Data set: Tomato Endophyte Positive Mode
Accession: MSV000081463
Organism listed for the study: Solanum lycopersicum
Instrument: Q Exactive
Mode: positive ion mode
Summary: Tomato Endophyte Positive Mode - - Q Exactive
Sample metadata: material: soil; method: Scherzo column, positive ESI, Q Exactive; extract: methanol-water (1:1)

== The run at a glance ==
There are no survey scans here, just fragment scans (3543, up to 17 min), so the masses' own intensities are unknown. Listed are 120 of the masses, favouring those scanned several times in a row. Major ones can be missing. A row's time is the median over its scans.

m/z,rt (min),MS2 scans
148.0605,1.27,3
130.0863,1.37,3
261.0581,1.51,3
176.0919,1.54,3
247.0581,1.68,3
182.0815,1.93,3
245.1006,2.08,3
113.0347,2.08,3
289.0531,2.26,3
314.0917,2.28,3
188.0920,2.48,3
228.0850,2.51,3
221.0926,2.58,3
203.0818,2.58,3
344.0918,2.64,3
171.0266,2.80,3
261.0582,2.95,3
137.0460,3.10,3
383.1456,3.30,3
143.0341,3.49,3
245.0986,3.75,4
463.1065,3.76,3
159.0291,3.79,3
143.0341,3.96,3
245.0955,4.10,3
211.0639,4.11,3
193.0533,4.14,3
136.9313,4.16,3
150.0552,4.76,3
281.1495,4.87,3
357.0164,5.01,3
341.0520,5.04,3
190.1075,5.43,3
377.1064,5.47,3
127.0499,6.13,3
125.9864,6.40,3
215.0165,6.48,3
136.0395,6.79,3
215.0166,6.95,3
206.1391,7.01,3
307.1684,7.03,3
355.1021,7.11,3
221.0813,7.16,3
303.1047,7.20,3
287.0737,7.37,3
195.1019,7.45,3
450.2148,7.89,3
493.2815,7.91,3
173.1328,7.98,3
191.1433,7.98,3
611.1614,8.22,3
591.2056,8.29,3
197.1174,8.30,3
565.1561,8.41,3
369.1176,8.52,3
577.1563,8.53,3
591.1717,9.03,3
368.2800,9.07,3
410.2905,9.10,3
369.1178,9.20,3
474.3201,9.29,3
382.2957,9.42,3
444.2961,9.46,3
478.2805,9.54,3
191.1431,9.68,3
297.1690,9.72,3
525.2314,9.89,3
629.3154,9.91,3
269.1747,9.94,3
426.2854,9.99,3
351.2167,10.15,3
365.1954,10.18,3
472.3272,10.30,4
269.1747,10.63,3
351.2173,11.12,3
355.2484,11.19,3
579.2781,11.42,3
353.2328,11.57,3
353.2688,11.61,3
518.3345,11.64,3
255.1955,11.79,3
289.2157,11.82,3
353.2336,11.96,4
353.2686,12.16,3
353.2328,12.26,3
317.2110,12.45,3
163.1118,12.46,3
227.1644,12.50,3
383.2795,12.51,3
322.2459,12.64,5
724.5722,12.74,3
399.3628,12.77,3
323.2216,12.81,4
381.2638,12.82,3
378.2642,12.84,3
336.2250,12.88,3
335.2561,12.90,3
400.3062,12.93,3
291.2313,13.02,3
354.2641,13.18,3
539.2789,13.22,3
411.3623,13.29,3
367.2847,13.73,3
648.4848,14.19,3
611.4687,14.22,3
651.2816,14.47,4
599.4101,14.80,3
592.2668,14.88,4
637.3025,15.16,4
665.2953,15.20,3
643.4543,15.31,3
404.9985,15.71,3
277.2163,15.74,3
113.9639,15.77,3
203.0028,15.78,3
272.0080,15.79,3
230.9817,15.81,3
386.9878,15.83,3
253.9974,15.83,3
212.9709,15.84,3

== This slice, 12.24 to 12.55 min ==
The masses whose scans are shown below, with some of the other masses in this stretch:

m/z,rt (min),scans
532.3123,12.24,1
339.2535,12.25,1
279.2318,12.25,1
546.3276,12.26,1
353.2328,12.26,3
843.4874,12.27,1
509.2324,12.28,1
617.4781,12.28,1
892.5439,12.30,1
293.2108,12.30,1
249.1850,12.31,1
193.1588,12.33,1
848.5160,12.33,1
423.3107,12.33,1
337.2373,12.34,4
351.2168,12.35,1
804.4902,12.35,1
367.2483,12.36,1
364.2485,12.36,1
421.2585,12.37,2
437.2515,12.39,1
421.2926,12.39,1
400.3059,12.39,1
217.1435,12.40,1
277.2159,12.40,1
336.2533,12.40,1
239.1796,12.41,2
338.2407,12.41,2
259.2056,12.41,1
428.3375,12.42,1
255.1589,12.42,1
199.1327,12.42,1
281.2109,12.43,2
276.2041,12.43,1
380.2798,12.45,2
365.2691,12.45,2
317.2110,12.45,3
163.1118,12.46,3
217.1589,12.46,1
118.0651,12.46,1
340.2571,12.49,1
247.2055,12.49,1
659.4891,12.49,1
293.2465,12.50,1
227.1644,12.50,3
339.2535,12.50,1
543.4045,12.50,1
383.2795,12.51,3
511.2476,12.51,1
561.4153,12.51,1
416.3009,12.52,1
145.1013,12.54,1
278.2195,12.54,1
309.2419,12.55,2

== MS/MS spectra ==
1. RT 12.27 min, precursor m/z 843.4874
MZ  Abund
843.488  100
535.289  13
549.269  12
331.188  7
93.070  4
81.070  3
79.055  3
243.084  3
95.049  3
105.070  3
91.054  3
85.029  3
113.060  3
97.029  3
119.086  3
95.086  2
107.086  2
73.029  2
Ion C45H72NaO13+, likely [M+Na]+ of C45H72O13; structure open.
Assigned peaks:
73.029 C3H5O2+
79.055 C6H7+
81.070 C6H9+
85.029 C4H5O2+
91.054 C7H7+
93.070 C7H9+
95.049 C6H7O+
95.086 C7H11+
97.029 C5H5O2+
105.070 C8H9+
107.086 C8H11+
113.060 C6H9O2+
119.086 C9H11+
243.084 C9H16NaO6+
331.188 C18H28NaO4+
843.488 precursor

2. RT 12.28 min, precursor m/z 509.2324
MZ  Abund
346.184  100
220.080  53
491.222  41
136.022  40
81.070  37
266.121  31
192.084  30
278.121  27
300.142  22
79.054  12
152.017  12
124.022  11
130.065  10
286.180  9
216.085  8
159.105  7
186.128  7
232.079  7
Precursor loses H2O to 491.222. Formula candidates: C25H37N2O7S+ 0.54. Top candidate: [M+H]+ of C25H36N2O7S. Assuming C25H37N2O7S+: assigned ions: 491.222 C25H35N2O6S+, 346.184 C20H28NO2S+, 300.142 C18H22NOS+, 286.180 C18H24NO2+, 278.121 C15H20NO2S+, 266.121 C14H20NO2S+, 232.079 C13H14NOS+, 220.080 C12H14NOS+, 216.085 C13H14NS+, 192.084 C11H14NS+, 186.128 C13H16N+, 152.017 C7H6NOS+, 136.022 C7H6NS+, 130.065 C9H8N+, 124.022 C6H6NS+, 81.070 C6H9+, 79.054 C6H7+.

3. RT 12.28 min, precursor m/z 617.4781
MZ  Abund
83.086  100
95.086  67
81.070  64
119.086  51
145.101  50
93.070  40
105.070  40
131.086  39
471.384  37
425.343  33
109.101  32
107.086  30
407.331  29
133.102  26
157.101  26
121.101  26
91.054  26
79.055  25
Ion C38H65O6+, likely [M+H]+ of C38H64O6; structure open.
Assigned peaks:
79.055 C6H7+
81.070 C6H9+
83.086 C6H11+
91.054 C7H7+
93.070 C7H9+
95.086 C7H11+
105.070 C8H9+
107.086 C8H11+
109.101 C8H13+
119.086 C9H11+
121.101 C9H13+
131.086 C10H11+
133.102 C10H13+
145.101 C11H13+
157.101 C12H13+
425.343 C29H45O2+ (C9H20O4 lost)
471.384 C31H51O3+ (C7H14O3 lost)

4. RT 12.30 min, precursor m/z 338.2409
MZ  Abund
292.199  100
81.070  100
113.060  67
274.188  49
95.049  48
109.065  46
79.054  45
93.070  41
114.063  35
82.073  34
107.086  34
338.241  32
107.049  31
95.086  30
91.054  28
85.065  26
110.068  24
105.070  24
Ion formula C20H33O4+; adduct and structure open. The selected precursor is its M+1 isotope peak.

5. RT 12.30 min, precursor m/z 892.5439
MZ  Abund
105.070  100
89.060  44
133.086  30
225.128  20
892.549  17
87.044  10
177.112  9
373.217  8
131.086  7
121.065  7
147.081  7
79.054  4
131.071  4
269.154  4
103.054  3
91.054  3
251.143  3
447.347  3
Ion C48H78NO14+, likely [M+NH4]+ of C48H74O14; structure open. Class: Benzene and substituted derivatives.
Assigned peaks:
79.054 C6H7+
87.044 C4H7O2+
105.070 C8H9+
121.065 C8H9O+
131.086 C10H11+
147.081 C10H11O+
225.128 C16H17O+
373.217 C26H29O2+
892.549 precursor

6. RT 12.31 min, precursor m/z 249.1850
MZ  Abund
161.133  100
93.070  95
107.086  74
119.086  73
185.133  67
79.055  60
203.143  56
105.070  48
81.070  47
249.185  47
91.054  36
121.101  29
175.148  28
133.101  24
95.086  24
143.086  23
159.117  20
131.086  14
Ion formula C16H25O2+; adduct and structure open.
Assigned peaks:
79.055 C6H7+ (C10H18O2 lost)
81.070 C6H9+ (C10H16O2 lost)
91.054 C7H7+ (C9H18O2 lost)
93.070 C7H9+ (C9H16O2 lost)
95.086 C7H11+ (C9H14O2 lost)
105.070 C8H9+ (C8H16O2 lost)
107.086 C8H11+ (C8H14O2 lost)
119.086 C9H11+ (C7H14O2 lost)
121.101 C9H13+ (C7H12O2 lost)
131.086 C10H11+ (C6H14O2 lost)
133.101 C10H13+ (C6H12O2 lost)
159.117 C12H15+ (C4H10O2 lost)
161.133 C12H17+ (C4H8O2 lost)
175.148 C13H19+ (C3H6O2 lost)
185.133 C14H17+
203.143 C14H19O+ (C2H6O lost)
249.185 precursor

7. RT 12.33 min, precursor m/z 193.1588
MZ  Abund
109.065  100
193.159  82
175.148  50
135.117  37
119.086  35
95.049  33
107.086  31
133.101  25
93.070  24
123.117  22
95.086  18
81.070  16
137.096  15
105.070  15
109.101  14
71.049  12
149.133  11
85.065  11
Ion formula C13H21O+; adduct and structure open.
Structure candidates for C13H20O [M+H]+, most likely first:
Ionone, CC(=O)C=CC1C(C)=CCCC1(C)C 39%
pseudoionone, CC(=O)C=CC=C(C)CCC=C(C)C 10%
7-methyl-4-propan-2-yl-1,3,3a,4,5,7a-hexahydroinden-2-one, CC1=CCC(C(C)C)C2CC(=O)CC12 4%
other 47%
Assigned peaks:
71.049 C4H7O+ (C9H14 lost)
81.070 C6H9+ (C7H12O lost)
85.065 C5H9O+ (C8H12 lost)
93.070 C7H9+ (C6H12O lost)
95.049 C6H7O+ (C7H14 lost)
95.086 C7H11+ (C6H10O lost)
105.070 C8H9+ (C5H12O lost)
107.086 C8H11+ (C5H10O lost)
109.065 C7H9O+ (C6H12 lost)
109.101 C8H13+ (C5H8O lost)
119.086 C9H11+ (C4H10O lost)
123.117 C9H15+ (C4H6O lost)
133.101 C10H13+ (C3H8O lost)
135.117 C10H15+ (C3H6O lost)
137.096 C9H13O+ (C4H8 lost)
149.133 C11H17+ (C2H4O lost)
175.148 C13H19+ (H2O lost)
193.159 precursor

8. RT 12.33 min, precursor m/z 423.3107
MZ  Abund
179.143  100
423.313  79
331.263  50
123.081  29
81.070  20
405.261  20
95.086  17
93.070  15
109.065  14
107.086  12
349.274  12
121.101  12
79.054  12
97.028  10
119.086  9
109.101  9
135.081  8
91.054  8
Ion C25H43O5+, likely [M+H]+ of C25H42O5; structure open.
Structure candidates for C25H42O5 [M+H]+, most likely first:
CCCCCc1oc(C=CCCCCCCCCC(=O)OCC(O)CO)c(C)c1C (in silico) 16%
other 84%
Assigned peaks:
79.054 C6H7+
81.070 C6H9+
91.054 C7H7+
93.070 C7H9+
95.086 C7H11+
97.028 C5H5O2+
107.086 C8H11+
109.065 C7H9O+
109.101 C8H13+
119.086 C9H11+
121.101 C9H13+
123.081 C8H11O+
135.081 C9H11O+
179.143 C12H19O+
331.263 C22H35O2+ (C3H8O3 lost)
349.274 C22H37O3+ (C3H6O2 lost)
423.313 precursor

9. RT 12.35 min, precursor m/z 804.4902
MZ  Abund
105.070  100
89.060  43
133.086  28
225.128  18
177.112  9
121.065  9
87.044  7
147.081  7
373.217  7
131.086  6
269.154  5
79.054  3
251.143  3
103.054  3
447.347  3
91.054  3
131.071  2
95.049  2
Ion C44H70NO12+, likely [M+NH4]+ of C44H66O12; structure open.
Assigned peaks:
87.044 C4H7O2+
105.070 C8H9+
121.065 C8H9O+
131.086 C10H11+
147.081 C10H11O+
225.128 C16H17O+
269.154 C18H21O2+
373.217 C26H29O2+

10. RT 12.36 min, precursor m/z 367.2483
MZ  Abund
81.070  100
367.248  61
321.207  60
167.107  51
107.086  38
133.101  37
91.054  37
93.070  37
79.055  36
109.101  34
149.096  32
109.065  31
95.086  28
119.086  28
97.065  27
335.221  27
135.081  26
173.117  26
Ion formula C21H35O5+; adduct and structure open.
Assigned peaks:
79.055 C6H7+
81.070 C6H9+
91.054 C7H7+
93.070 C7H9+
95.086 C7H11+
97.065 C6H9O+
107.086 C8H11+
109.065 C7H9O+
109.101 C8H13+
119.086 C9H11+
133.101 C10H13+
135.081 C9H11O+
149.096 C10H13O+
167.107 C10H15O2+
173.117 C9H17O3+ (C12H18O2 lost)
321.207 C19H29O4+ (C2H6O lost)
335.221 C20H31O4+ (CH4O lost)
367.248 precursor

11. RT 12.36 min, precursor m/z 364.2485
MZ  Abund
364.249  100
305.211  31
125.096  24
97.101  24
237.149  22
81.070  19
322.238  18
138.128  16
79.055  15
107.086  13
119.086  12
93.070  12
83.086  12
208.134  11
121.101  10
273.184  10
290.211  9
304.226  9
Ion formula C21H34NO4+; adduct and structure open.
Assigned peaks:
79.055 C6H7+
81.070 C6H9+
83.086 C6H11+
93.070 C7H9+
97.101 C7H13+
107.086 C8H11+
119.086 C9H11+
121.101 C9H13+
125.096 C8H13O+
138.128 C9H16N+
208.134 C12H18NO2+ (C9H16O2 lost)
237.149 C14H21O3+ (C7H13NO lost)
273.184 C18H25O2+ (C3H9NO2 lost)
290.211 C18H28NO2+ (C3H6O2 lost)
304.226 C19H30NO2+ (C2H4O2 lost)
305.211 C19H29O3+ (C2H5NO lost)
322.238 C19H32NO3+ (C2H2O lost)
364.249 precursor

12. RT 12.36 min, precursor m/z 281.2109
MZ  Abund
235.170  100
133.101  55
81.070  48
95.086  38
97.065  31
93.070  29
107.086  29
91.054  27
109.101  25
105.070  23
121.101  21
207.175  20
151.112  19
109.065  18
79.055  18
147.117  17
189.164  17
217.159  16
Ion C17H29O3+, likely [M+H]+ of C17H28O3; structure open.
Assigned peaks:
79.055 C6H7+
81.070 C6H9+
91.054 C7H7+ (C10H22O3 lost)
93.070 C7H9+ (C10H20O3 lost)
95.086 C7H11+ (C10H18O3 lost)
97.065 C6H9O+ (C11H20O2 lost)
105.070 C8H9+ (C9H20O3 lost)
107.086 C8H11+ (C9H18O3 lost)
109.065 C7H9O+ (C10H20O2 lost)
109.101 C8H13+ (C9H16O3 lost)
121.101 C9H13+ (C8H16O3 lost)
133.101 C10H13+ (C7H16O3 lost)
147.117 C11H15+ (C6H14O3 lost)
151.112 C10H15O+ (C7H14O2 lost)
189.164 C14H21+ (C3H8O3 lost)
207.175 C14H23O+ (C3H6O2 lost)
217.159 C15H21O+
235.170 C15H23O2+ (C2H6O lost)

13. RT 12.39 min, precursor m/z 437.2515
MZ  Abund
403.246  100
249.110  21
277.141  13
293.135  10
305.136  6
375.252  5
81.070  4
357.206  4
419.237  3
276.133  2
Formula candidates: C22H38NaO7+ 0.44.

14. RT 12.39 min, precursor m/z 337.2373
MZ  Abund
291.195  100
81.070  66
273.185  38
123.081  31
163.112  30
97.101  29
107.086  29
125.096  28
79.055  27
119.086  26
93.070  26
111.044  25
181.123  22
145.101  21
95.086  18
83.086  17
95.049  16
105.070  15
Ion formula C20H33O4+; adduct and structure open.
Assigned peaks:
79.055 C6H7+
81.070 C6H9+
83.086 C6H11+
93.070 C7H9+
95.049 C6H7O+
95.086 C7H11+
97.101 C7H13+
105.070 C8H9+
107.086 C8H11+
111.044 C6H7O2+
119.086 C9H11+
123.081 C8H11O+
125.096 C8H13O+
145.101 C11H13+ (C9H20O4 lost)
163.112 C11H15O+ (C9H18O3 lost)
181.123 C11H17O2+ (C9H16O2 lost)
273.185 C18H25O2+
291.195 C18H27O3+ (C2H6O lost)

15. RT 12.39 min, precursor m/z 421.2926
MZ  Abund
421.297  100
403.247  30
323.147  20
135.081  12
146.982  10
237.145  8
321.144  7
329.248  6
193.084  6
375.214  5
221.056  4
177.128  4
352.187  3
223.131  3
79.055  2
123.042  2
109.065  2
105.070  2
Best ion formula, uncertain: C25H41O5+. This scan alone may not settle the call.

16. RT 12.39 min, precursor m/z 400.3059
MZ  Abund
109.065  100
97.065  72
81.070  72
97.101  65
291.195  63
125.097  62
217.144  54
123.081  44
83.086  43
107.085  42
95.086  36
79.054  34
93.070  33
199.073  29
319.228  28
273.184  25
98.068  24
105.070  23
Best ion formula, uncertain: C22H42NO5+.
Assigned peaks:
79.054 C6H7+
81.070 C6H9+
83.086 C6H11+
93.070 C7H9+
95.086 C7H11+
97.065 C6H9O+
97.101 C7H13+
105.070 C8H9+
107.085 C8H11+
109.065 C7H9O+
123.081 C8H11O+
125.097 C8H13O+
217.144 C11H21O4+ (C11H21NO lost)
319.228 C20H31O3+

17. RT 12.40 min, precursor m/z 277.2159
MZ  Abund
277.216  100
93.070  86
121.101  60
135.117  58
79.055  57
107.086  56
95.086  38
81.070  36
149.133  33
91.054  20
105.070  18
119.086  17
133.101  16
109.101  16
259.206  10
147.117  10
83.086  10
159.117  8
Ion formula C18H29O2+; adduct and structure open.
Assigned peaks:
79.055 C6H7+ (C12H22O2 lost)
81.070 C6H9+ (C12H20O2 lost)
83.086 C6H11+ (C12H18O2 lost)
91.054 C7H7+ (C11H22O2 lost)
93.070 C7H9+ (C11H20O2 lost)
95.086 C7H11+ (C11H18O2 lost)
105.070 C8H9+ (C10H20O2 lost)
107.086 C8H11+ (C10H18O2 lost)
109.101 C8H13+ (C10H16O2 lost)
119.086 C9H11+ (C9H18O2 lost)
121.101 C9H13+ (C9H16O2 lost)
133.101 C10H13+ (C8H16O2 lost)
135.117 C10H15+ (C8H14O2 lost)
147.117 C11H15+ (C7H14O2 lost)
149.133 C11H17+ (C7H12O2 lost)
159.117 C12H15+ (C6H14O2 lost)
259.206 C18H27O+ (H2O lost)
277.216 precursor

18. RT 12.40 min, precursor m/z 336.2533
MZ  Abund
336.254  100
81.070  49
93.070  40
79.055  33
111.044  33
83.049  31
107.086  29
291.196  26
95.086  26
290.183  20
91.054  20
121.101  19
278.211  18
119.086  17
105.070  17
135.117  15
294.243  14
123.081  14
Ion formula C20H34NO3+; adduct and structure open.
Assigned peaks:
79.055 C6H7+
81.070 C6H9+
83.049 C5H7O+
91.054 C7H7+
93.070 C7H9+
95.086 C7H11+
105.070 C8H9+
107.086 C8H11+
111.044 C6H7O2+
119.086 C9H11+
121.101 C9H13+
123.081 C8H11O+
135.117 C10H15+
278.211 C17H28NO2+ (C3H6O lost)
291.196 C18H27O3+ (C2H7N lost)
294.243 C18H32NO2+ (C2H2O lost)
336.254 precursor

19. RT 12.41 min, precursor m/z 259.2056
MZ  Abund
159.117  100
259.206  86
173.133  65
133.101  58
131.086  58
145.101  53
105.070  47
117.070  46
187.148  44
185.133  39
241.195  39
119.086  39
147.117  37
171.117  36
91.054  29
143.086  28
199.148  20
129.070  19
Ion formula C18H27O+; adduct and structure open.
Assigned peaks:
91.054 C7H7+ (C11H20O lost)
105.070 C8H9+ (C10H18O lost)
117.070 C9H9+ (C9H18O lost)
119.086 C9H11+ (C9H16O lost)
129.070 C10H9+ (C8H18O lost)
131.086 C10H11+ (C8H16O lost)
133.101 C10H13+ (C8H14O lost)
143.086 C11H11+ (C7H16O lost)
145.101 C11H13+ (C7H14O lost)
147.117 C11H15+ (C7H12O lost)
159.117 C12H15+ (C6H12O lost)
171.117 C13H15+ (C5H12O lost)
173.133 C13H17+ (C5H10O lost)
185.133 C14H17+ (C4H10O lost)
187.148 C14H19+ (C4H8O lost)
199.148 C15H19+ (C3H8O lost)
241.195 C18H25+ (H2O lost)
259.206 precursor

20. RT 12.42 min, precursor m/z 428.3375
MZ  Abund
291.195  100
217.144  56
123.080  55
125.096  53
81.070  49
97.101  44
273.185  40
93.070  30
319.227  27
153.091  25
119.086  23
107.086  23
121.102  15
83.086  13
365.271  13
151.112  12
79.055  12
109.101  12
Best ion formula, uncertain: C24H46NO5+. The call may need more than this one scan.
Assigned peaks:
79.055 C6H7+
81.070 C6H9+
83.086 C6H11+
93.070 C7H9+
97.101 C7H13+
107.086 C8H11+
109.101 C8H13+
119.086 C9H11+
121.102 C9H13+
123.080 C8H11O+
125.096 C8H13O+
151.112 C10H15O+
153.091 C9H13O2+
217.144 C11H21O4+
365.271 C22H37O4+

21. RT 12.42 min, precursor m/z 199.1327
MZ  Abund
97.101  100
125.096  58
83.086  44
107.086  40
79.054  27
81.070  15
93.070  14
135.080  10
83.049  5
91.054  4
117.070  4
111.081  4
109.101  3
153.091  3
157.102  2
Ion formula C11H19O3+; adduct and structure open.
Structure candidates for C11H20O4 [M+H-H2O]+, most likely first:
azelaic acid monoethyl ester, CCOC(=O)CCCCCCCC(=O)O 16%
other 84%
Assigned peaks:
79.054 C6H7+ (C5H12O3 lost)
81.070 C6H9+ (C5H10O3 lost)
83.049 C5H7O+ (C6H12O2 lost)
83.086 C6H11+ (C5H8O3 lost)
91.054 C7H7+
93.070 C7H9+ (C4H10O3 lost)
97.101 C7H13+ (C4H6O3 lost)
107.086 C8H11+ (C3H8O3 lost)
111.081 C7H11O+ (C4H8O2 lost)
117.070 C9H9+
125.096 C8H13O+ (C3H6O2 lost)
135.080 C9H11O+

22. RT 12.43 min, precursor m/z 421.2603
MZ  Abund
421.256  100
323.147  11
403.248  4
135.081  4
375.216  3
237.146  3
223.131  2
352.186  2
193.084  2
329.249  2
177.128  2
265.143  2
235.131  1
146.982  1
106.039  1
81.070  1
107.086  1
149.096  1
By mass alone: 135.081 C9H11O+, 107.086 C8H11+, 81.070 C6H9+.

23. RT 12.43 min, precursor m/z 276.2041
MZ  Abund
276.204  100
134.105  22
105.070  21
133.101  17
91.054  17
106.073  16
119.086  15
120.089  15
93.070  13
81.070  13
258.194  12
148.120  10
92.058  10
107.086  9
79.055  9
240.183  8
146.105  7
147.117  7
Ion formula C18H27O2+; adduct and structure open. The selected precursor is its M+1 isotope peak.

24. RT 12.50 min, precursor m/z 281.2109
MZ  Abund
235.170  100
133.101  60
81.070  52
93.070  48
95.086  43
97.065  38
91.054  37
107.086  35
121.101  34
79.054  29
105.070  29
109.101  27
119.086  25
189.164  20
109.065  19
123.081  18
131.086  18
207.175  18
Ion C17H29O3+, likely [M+H]+ of C17H28O3; structure open.
Assigned peaks:
79.054 C6H7+
81.070 C6H9+
91.054 C7H7+ (C10H22O3 lost)
93.070 C7H9+ (C10H20O3 lost)
95.086 C7H11+ (C10H18O3 lost)
97.065 C6H9O+ (C11H20O2 lost)
105.070 C8H9+ (C9H20O3 lost)
107.086 C8H11+ (C9H18O3 lost)
109.065 C7H9O+ (C10H20O2 lost)
109.101 C8H13+ (C9H16O3 lost)
119.086 C9H11+ (C8H18O3 lost)
121.101 C9H13+ (C8H16O3 lost)
123.081 C8H11O+ (C9H18O2 lost)
131.086 C10H11+
133.101 C10H13+ (C7H16O3 lost)
189.164 C14H21+ (C3H8O3 lost)
207.175 C14H23O+ (C3H6O2 lost)
235.170 C15H23O2+ (C2H6O lost)

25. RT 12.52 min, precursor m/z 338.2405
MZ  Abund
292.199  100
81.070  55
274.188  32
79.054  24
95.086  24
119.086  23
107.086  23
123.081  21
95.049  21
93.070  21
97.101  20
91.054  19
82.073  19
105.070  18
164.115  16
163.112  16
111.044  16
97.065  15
Ion C20H33O4+, likely [M+H]+ of C20H32O4; structure open. The selected precursor is its M+1 isotope peak.

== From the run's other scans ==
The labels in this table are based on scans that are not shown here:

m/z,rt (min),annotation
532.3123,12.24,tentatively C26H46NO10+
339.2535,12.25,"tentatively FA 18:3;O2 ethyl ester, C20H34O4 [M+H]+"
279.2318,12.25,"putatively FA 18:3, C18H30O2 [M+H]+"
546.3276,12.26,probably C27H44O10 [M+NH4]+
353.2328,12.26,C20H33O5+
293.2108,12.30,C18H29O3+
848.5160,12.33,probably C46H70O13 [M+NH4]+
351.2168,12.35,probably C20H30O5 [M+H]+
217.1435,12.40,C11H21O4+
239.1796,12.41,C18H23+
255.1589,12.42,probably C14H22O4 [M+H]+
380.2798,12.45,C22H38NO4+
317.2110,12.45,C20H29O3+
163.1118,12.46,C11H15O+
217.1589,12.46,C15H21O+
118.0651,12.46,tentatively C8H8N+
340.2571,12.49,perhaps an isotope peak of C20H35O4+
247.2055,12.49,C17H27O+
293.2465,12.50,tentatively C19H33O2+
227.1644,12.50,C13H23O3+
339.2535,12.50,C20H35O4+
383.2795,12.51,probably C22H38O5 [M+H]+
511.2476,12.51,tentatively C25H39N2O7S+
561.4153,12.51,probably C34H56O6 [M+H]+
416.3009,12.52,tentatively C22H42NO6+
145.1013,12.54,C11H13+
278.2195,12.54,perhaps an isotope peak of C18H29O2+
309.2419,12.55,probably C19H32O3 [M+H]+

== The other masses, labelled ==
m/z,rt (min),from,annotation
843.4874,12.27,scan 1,probably C45H72O13 [M+Na]+
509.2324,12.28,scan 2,not assigned
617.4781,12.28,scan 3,probably C38H64O6 [M+H]+
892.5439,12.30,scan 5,probably C48H74O14 [M+NH4]+
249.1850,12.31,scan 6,C16H25O2+
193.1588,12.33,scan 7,C13H21O+
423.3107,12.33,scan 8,probably C25H42O5 [M+H]+
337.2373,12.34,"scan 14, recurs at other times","C20H33O4+ (perhaps background, or a peak's tail)"
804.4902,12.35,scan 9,probably C44H66O12 [M+NH4]+
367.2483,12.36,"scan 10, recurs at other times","C21H35O5+ (perhaps background, or a peak's tail)"
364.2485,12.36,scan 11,C21H34NO4+
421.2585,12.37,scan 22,not assigned
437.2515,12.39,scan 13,not assigned
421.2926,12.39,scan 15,tentatively C25H41O5+
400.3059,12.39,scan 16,tentatively C22H42NO5+
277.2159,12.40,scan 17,C18H29O2+
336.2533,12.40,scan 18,C20H34NO3+
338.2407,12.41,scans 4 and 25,perhaps an isotope peak of C20H33O4+
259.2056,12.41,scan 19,C18H27O+
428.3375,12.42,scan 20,tentatively C24H46NO5+
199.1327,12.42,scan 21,C11H19O3+
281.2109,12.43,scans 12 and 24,probably C17H28O3 [M+H]+
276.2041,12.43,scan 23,perhaps an isotope peak of C18H27O2+
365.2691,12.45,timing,probably [M+H-H2O]+ of the molecule that gives 383.2795 (C22H38O5)
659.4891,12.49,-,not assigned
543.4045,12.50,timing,probably [M+H-H2O]+ of the molecule that gives 561.4153 (C34H56O6)

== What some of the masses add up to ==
- At 12.51 min, 2 masses probably come from one molecule, C22H38O5: 383.2795 [M+H]+ and 365.2691 [M+H-H2O]+.
- At 12.51 min, 2 masses probably come from one molecule, C34H56O6: 561.4153 [M+H]+ and 543.4045 [M+H-H2O]+.